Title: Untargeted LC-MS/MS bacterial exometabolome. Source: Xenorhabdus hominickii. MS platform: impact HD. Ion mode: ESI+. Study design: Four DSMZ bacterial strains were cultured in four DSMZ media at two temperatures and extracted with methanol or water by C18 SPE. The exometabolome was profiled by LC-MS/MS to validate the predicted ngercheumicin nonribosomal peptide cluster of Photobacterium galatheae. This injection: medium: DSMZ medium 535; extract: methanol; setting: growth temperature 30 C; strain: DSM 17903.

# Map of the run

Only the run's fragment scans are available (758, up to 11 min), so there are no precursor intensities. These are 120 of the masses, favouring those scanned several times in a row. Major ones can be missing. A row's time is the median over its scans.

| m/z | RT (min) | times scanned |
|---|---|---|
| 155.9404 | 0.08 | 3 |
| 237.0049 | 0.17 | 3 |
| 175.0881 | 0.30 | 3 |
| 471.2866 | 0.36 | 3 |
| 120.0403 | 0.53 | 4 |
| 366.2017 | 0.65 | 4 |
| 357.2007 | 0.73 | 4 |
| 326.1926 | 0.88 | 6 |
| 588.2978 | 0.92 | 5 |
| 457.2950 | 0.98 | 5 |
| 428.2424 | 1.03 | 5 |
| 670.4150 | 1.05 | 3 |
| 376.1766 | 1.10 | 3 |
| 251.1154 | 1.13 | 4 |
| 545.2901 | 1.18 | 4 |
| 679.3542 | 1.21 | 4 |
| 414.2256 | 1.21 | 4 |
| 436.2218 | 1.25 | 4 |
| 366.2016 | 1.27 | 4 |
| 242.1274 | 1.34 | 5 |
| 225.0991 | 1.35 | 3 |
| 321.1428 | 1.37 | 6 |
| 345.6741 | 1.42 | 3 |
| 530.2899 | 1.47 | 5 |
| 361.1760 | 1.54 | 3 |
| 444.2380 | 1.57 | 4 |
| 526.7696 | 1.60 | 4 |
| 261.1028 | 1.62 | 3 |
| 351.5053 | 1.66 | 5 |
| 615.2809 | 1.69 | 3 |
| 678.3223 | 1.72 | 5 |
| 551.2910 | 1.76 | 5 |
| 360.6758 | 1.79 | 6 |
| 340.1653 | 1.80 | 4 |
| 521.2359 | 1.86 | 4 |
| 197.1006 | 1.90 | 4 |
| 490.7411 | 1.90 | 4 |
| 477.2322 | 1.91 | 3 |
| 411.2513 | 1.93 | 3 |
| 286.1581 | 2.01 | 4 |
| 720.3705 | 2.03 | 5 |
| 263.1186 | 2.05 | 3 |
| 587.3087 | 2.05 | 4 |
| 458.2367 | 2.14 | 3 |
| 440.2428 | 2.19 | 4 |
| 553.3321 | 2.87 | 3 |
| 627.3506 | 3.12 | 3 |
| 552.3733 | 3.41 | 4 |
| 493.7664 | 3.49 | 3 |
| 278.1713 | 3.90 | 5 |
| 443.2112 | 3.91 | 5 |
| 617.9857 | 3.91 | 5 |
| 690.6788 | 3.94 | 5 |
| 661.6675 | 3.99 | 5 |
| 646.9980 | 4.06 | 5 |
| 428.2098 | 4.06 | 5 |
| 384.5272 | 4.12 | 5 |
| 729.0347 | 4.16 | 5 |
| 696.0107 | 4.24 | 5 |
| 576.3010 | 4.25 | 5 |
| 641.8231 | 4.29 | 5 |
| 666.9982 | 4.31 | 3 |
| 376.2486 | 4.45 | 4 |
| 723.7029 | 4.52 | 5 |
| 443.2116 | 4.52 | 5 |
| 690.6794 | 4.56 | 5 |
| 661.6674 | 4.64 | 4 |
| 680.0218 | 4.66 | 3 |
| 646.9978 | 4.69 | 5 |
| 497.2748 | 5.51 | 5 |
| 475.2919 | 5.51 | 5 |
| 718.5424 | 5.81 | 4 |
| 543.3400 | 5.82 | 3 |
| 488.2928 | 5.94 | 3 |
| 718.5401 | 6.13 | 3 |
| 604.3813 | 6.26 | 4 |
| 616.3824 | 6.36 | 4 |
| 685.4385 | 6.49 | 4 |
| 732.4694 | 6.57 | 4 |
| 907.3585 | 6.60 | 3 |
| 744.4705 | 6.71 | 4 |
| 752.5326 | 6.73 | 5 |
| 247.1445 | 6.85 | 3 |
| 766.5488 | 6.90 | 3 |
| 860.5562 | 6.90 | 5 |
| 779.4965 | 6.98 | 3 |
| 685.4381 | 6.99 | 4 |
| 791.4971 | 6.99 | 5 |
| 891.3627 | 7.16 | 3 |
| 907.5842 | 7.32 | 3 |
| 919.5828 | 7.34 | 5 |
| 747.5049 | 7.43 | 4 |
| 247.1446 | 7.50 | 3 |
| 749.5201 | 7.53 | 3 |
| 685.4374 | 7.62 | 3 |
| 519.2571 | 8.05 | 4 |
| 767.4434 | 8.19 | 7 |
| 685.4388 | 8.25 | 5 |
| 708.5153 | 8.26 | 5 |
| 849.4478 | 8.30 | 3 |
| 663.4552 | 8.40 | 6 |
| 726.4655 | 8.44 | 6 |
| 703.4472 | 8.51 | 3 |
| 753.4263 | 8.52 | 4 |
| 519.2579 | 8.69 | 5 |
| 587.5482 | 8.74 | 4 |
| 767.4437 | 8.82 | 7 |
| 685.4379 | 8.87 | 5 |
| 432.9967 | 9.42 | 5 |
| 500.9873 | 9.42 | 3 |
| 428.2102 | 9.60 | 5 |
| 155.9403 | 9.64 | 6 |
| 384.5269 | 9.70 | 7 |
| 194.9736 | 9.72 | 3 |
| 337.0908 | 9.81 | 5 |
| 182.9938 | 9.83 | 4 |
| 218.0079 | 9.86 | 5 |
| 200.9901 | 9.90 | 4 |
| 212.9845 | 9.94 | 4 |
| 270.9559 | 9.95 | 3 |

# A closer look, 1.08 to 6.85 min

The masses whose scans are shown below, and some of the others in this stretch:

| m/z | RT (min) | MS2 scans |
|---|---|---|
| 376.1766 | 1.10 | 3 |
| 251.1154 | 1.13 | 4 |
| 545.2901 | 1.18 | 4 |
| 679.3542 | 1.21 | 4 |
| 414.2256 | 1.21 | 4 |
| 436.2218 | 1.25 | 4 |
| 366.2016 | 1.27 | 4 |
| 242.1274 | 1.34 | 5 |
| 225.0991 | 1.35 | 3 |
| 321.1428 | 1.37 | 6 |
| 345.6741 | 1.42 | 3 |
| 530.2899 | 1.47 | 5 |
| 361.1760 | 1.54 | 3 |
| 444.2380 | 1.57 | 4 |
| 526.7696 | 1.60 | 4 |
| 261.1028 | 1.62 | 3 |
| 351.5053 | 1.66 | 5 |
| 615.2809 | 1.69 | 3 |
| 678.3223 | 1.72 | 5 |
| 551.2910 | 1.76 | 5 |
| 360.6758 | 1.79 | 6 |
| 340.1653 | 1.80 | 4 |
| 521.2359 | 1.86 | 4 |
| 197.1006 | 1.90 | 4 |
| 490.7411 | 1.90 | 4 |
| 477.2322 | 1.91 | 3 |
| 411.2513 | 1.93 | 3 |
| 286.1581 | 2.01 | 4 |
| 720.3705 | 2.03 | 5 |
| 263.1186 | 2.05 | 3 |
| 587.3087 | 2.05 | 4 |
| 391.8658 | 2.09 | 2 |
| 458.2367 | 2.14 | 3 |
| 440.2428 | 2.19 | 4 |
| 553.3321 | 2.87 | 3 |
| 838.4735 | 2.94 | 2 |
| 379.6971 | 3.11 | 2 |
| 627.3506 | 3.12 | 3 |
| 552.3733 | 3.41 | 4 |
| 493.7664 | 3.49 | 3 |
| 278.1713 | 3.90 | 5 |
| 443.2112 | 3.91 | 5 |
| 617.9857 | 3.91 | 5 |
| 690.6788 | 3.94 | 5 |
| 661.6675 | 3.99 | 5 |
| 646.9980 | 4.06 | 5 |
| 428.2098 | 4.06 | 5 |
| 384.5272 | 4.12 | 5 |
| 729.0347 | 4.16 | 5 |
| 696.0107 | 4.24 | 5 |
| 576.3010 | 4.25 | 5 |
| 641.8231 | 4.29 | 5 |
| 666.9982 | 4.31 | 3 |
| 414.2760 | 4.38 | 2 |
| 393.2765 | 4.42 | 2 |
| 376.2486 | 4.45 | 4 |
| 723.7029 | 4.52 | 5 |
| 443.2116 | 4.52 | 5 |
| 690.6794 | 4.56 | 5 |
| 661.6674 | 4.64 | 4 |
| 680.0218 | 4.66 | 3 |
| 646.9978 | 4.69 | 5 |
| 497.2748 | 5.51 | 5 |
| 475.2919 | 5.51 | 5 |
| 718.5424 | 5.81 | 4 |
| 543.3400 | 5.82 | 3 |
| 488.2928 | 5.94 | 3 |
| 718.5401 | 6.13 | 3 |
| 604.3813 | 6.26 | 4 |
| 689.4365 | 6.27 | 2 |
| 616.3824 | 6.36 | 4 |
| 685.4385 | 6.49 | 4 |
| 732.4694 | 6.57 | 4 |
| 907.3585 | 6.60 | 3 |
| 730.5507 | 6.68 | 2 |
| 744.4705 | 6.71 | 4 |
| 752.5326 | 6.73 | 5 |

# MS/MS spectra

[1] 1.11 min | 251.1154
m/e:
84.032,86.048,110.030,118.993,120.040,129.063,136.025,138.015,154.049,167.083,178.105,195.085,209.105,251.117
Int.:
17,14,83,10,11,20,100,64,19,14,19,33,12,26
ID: Losses from the precursor: C2H2O to 209.105.

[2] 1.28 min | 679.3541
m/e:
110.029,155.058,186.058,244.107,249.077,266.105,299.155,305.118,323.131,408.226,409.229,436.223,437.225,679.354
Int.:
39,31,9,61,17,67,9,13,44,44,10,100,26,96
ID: Formula C38H43FN8O3 ([M+H]+), rings plus double bonds: 21. No structure assigned.
Annotated peaks: m/z 244.107 C13H14N3O2+ | m/z 408.226 C24H30N3O3+ | m/z 679.354 precursor

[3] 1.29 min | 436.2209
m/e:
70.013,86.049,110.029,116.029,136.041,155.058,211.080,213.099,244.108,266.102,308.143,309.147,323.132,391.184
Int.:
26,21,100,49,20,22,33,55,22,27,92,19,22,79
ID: Not annotated.

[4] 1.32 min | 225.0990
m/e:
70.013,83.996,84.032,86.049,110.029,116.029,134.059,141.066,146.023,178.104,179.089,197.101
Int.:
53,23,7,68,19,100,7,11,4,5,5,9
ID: Best ion formula, uncertain: C9H13N4O3+. This spectrum alone may not be enough to confirm it. Much of the strong signal is not assigned to this ion.

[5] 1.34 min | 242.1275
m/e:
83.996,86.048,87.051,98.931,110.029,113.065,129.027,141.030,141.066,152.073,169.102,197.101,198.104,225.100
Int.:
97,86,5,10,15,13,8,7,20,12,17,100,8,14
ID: Losses from the precursor: NH3 to 225.100. Small ions: 169.102 C13H13+.

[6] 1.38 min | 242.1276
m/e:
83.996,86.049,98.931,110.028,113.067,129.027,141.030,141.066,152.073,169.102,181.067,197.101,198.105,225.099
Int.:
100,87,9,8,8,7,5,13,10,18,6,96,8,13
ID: Losses from the precursor: NH3 to 225.099. Small ions: 169.102 C13H13+.

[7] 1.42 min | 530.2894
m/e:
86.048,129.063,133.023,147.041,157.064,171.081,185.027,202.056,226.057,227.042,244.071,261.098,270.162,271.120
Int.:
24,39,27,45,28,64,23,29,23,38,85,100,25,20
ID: Not annotated.

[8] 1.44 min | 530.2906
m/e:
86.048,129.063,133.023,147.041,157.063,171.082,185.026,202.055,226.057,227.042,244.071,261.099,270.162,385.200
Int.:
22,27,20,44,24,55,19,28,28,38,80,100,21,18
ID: Unassigned.

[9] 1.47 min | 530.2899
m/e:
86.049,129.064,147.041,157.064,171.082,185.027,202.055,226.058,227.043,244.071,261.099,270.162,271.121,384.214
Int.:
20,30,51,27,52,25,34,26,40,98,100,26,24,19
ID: Not annotated.

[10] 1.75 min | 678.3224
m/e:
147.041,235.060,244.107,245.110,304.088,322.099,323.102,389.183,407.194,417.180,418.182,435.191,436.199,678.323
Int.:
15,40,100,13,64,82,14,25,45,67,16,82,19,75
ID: Ranked ion formulas (unconfirmed): C37H48N3O7S+ 0.08.

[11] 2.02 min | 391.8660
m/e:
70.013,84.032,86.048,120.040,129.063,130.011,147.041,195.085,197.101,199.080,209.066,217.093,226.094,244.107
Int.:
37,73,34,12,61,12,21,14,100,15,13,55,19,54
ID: No annotation.

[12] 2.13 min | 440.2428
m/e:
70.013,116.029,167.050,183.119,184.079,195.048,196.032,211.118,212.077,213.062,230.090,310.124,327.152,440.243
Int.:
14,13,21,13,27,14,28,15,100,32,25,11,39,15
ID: Ranked ion formulas (unconfirmed): C18H38N3O7S+ 0.30.

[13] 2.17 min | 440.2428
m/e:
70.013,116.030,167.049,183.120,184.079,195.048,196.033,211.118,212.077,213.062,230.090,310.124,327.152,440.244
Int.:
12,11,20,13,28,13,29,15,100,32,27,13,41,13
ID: Ranked ion formulas (unconfirmed): C18H38N3O7S+ 0.22.

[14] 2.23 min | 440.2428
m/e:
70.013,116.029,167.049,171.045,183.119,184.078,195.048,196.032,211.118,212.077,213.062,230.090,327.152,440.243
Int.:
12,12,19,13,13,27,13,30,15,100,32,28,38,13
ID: Ranked ion formulas (unconfirmed): C18H38N3O7S+ 0.22.

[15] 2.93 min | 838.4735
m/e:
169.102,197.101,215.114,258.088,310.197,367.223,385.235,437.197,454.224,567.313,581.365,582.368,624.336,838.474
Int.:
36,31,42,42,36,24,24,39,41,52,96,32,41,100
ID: Small ions: 169.102 C13H13+.

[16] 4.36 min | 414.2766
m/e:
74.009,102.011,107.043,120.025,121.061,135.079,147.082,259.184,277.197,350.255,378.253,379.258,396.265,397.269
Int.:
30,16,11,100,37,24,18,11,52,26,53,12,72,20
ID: Losses from the precursor: H2O to 396.265, 2 H2O to 378.253.

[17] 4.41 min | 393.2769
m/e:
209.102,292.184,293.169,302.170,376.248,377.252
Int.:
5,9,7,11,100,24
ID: Formula C20H38N2O4 ([M+Na]+), rings plus double bonds: 3. No structure assigned.
Annotated peaks: m/z 376.248 C20H35NNaO4+ loss of NH3

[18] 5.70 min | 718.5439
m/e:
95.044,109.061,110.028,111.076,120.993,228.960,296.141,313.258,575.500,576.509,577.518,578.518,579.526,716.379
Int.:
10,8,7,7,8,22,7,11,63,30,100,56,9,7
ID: [M+H]+ of PE 34:1, C39H76NO8P (rule-based lipid annotation).
Annotated peaks: m/z 575.500 C37H67O4+ | m/z 576.509 C33H71NO4P+ | m/z 577.518 C37H69O4+ | m/z 578.518 C36H68NO4+

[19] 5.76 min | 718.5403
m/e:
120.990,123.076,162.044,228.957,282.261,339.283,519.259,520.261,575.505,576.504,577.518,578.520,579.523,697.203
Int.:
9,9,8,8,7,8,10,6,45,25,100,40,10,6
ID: Fragments are those of a phosphatidylethanolamine. Mass fits PE 34:1, C39H76NO8P, as [M+H]+.
Annotated peaks: m/z 575.505 C37H67O4+ | m/z 577.518 C37H69O4+

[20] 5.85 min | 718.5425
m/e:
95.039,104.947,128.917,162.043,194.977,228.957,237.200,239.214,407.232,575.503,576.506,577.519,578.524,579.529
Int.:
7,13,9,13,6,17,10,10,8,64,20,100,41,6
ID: Level 3: PE 34:1 | C39H76NO8P | [M+H]+.
Annotated peaks: m/z 575.503 C37H67O4+ | m/z 577.519 C37H69O4+

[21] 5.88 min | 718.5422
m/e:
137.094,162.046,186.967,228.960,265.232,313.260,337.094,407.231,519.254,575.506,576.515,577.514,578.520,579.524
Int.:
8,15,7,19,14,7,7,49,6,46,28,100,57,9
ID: Level 3: PE 34:1 | C39H76NO8P | [M+H]+.
Annotated peaks: m/z 575.506 C37H67O4+

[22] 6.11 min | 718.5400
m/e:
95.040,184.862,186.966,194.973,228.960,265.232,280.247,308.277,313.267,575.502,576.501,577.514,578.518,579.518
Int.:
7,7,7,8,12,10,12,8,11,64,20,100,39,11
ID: Fragments are those of a phosphatidylethanolamine. Mass fits PE 34:1, C39H76NO8P, as [M+H]+.
Annotated peaks: m/z 575.502 C37H67O4+ | m/z 576.501 C36H66NO4+

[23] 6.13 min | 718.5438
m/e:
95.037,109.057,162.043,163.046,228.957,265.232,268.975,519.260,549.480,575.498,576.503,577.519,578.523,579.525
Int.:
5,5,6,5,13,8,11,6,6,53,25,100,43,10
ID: [M+H]+ of PE 34:1, C39H76NO8P (rule-based lipid annotation).
Annotated peaks: m/z 577.519 C37H69O4+

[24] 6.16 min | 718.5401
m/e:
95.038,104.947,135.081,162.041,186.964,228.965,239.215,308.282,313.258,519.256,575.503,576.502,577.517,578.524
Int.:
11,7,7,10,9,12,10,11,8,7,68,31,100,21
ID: PE 34:1, C39H76NO8P, [M+H]+; phosphatidylethanolamine by its class-specific fragments.
Annotated peaks: m/z 135.081 C9H11O+ | m/z 162.041 C5H8NO5+ | m/z 186.964 C2H4O8P+ | m/z 575.503 C37H67O4+ | m/z 577.517 C37H69O4+ | m/z 578.524 C33H73NO4P+

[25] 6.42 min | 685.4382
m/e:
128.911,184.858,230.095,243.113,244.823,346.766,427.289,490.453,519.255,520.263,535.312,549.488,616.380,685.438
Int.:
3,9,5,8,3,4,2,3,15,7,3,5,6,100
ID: Best ion formula, uncertain: C42H63NaO4P+. Another ion of the same compound would help confirm this.

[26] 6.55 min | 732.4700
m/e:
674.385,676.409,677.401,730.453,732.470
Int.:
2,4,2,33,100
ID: Losses from the precursor: C4H8 to 676.409. Ranked ion formulas (unconfirmed): C39H67NNaO10+ 0.11.

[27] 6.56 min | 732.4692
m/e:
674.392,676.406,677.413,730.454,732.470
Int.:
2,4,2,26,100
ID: Losses from the precursor: C4H8 to 676.406. Ranked ion formulas (unconfirmed): C41H66NO10+ 0.13.

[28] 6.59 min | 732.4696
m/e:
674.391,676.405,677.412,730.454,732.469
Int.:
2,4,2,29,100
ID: Losses from the precursor: C4H8 to 676.405. Ranked ion formulas (unconfirmed): C41H66NO10+ 0.32; C39H67NNaO10+ 0.16.

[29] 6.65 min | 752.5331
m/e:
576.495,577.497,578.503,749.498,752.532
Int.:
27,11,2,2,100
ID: [M+Na]+ of C40H75NO10; a weak lead is CCCCCC=CCCCCCCCCCC(O)C(COC1OC(C(=O)O)C(O)C(O)C1O)NC(=O)C(O)CCCCCCCCCCCCC or something close to it. Another ion of the same compound would help confirm this.
Annotated peaks: m/z 576.495 C34H67NNaO4+ | m/z 752.532 precursor

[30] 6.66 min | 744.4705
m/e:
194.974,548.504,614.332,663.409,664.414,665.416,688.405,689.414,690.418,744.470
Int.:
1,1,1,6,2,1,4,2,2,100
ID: Losses from the precursor: C4H8 to 688.405. Ranked ion formulas (unconfirmed): C40H67NNaO10+ 0.09.

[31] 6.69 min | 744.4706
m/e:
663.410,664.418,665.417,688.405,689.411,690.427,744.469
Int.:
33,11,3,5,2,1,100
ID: Losses from the precursor: C4H8 to 688.405. Ranked ion formulas (unconfirmed): C42H66NO10+ 0.16.

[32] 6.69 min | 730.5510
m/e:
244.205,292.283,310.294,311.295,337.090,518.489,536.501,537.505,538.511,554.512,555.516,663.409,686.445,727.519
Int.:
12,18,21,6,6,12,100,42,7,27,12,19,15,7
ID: Comes out with scan 29, and the two masses fit one molecule, C40H75NO10, as [M+Na]+ there and [M+H]+ here. So this ion is probably C40H76NO10+.
Annotated peaks: m/z 244.205 C17H26N+ | m/z 518.489 C34H64NO2+ | m/z 536.501 C34H66NO3+ | m/z 554.512 C34H68NO4+

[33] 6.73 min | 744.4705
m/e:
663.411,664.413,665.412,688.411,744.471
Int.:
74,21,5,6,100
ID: Ranked ion formulas (unconfirmed): C42H66NO10+ 0.13.

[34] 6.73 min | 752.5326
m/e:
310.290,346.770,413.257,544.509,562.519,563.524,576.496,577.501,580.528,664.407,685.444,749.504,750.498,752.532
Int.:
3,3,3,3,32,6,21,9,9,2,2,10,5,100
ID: C40H75NNaO10+; most likely C40H75NO10 as [M+Na]+. No structure assigned. Another ion of the same compound would help confirm this.
Annotated peaks: m/z 576.496 C34H67NNaO4+ | m/z 752.532 precursor

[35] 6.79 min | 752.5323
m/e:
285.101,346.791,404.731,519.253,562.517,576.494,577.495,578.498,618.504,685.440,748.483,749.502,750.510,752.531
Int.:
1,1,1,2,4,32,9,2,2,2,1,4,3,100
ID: C40H75NNaO10+; most likely C40H75NO10 as [M+Na]+. No structure assigned. Another ion of the same compound would help confirm this.
Annotated peaks: m/z 576.494 C34H67NNaO4+ | m/z 752.531 precursor

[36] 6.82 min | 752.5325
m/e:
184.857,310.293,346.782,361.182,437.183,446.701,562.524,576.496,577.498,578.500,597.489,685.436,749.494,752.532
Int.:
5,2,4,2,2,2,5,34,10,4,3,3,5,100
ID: C40H75NNaO10+; most likely C40H75NO10 as [M+Na]+. No structure assigned. Another ion of the same compound would help confirm this.
Annotated peaks: m/z 562.524 C36H68NO3+ | m/z 576.496 C34H67NNaO4+ | m/z 752.532 precursor

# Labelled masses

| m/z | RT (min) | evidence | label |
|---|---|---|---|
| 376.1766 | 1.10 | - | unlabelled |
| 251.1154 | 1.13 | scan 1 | unlabelled |
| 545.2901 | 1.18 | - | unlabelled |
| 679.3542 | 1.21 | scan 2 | probably C38H43FN8O3 [M+H]+ |
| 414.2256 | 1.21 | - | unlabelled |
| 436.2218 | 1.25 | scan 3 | unlabelled |
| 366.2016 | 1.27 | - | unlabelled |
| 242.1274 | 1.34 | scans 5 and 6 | unlabelled |
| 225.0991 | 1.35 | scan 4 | tentatively C9H13N4O3+ (the spectrum may be mixed) |
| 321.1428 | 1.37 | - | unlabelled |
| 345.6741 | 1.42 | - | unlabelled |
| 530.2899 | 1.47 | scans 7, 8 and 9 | unlabelled |
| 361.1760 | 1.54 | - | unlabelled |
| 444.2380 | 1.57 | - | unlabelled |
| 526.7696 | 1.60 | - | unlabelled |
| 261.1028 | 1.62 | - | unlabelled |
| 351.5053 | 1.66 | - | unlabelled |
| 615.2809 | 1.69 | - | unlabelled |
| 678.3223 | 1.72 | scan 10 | unlabelled |
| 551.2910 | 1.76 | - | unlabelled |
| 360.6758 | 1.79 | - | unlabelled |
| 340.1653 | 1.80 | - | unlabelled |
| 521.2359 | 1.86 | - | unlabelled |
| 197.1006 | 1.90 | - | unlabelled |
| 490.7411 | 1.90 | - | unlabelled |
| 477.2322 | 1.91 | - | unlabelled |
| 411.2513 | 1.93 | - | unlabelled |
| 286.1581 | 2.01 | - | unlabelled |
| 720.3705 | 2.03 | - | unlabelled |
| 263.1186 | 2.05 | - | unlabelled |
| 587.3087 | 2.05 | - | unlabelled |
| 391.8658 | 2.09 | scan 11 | unlabelled |
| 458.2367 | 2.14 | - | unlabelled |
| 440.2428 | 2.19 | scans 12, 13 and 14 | unlabelled |
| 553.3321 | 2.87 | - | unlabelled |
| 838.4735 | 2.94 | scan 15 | unlabelled |
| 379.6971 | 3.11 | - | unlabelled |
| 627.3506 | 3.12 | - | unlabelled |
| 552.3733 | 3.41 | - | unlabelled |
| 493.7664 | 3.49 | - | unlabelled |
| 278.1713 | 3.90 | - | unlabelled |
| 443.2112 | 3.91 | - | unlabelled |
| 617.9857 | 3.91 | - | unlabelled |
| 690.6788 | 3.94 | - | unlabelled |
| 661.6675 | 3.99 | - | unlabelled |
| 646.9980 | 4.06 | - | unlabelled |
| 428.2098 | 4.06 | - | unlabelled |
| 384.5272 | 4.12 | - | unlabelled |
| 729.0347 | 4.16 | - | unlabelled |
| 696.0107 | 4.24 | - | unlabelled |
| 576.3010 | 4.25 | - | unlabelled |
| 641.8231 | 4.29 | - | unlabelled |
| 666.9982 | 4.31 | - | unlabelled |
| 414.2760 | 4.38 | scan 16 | unlabelled |
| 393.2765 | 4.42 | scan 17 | probably C20H38N2O4 [M+Na]+ |
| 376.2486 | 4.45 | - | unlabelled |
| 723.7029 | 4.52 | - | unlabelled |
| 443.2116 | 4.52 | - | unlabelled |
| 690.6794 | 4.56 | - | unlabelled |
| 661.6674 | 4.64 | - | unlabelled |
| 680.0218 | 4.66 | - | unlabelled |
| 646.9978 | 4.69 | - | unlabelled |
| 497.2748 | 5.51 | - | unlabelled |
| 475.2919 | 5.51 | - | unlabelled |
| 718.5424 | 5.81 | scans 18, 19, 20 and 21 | PE 34:1, C39H76NO8P [M+H]+ |
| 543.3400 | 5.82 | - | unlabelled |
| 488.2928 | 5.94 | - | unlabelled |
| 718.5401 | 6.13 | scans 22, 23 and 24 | PE 34:1, C39H76NO8P [M+H]+ |
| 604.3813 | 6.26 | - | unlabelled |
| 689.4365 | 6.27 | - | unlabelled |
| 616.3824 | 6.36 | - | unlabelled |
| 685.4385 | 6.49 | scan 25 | tentatively C42H63NaO4P+ |
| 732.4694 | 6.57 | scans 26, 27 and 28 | unlabelled |
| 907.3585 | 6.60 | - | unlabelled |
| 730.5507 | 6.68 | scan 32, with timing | probably [M+H]+ of the molecule that gives 752.5326 (C40H75NO10) |
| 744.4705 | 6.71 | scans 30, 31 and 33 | unlabelled |
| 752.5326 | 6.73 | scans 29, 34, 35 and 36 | tentatively CCCCCC=CCCCCCCCCCC(O)C(COC1OC(C(=O)O)C(O)C(O)C1O)NC(=O)C(O)CCCCCCCCCCCCC or an isomer, C40H75NO10 [M+Na]+ |

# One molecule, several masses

- At 6.73 min, 2 masses probably come from one molecule, tentatively CCCCCC=CCCCCCCCCCC(O)C(COC1OC(C(=O)O)C(O)C(O)C1O)NC(=O)C(O)CCCCCCCCCCCCC or an isomer (C40H75NO10): 752.5326 [M+Na]+ and 730.5507 [M+H]+.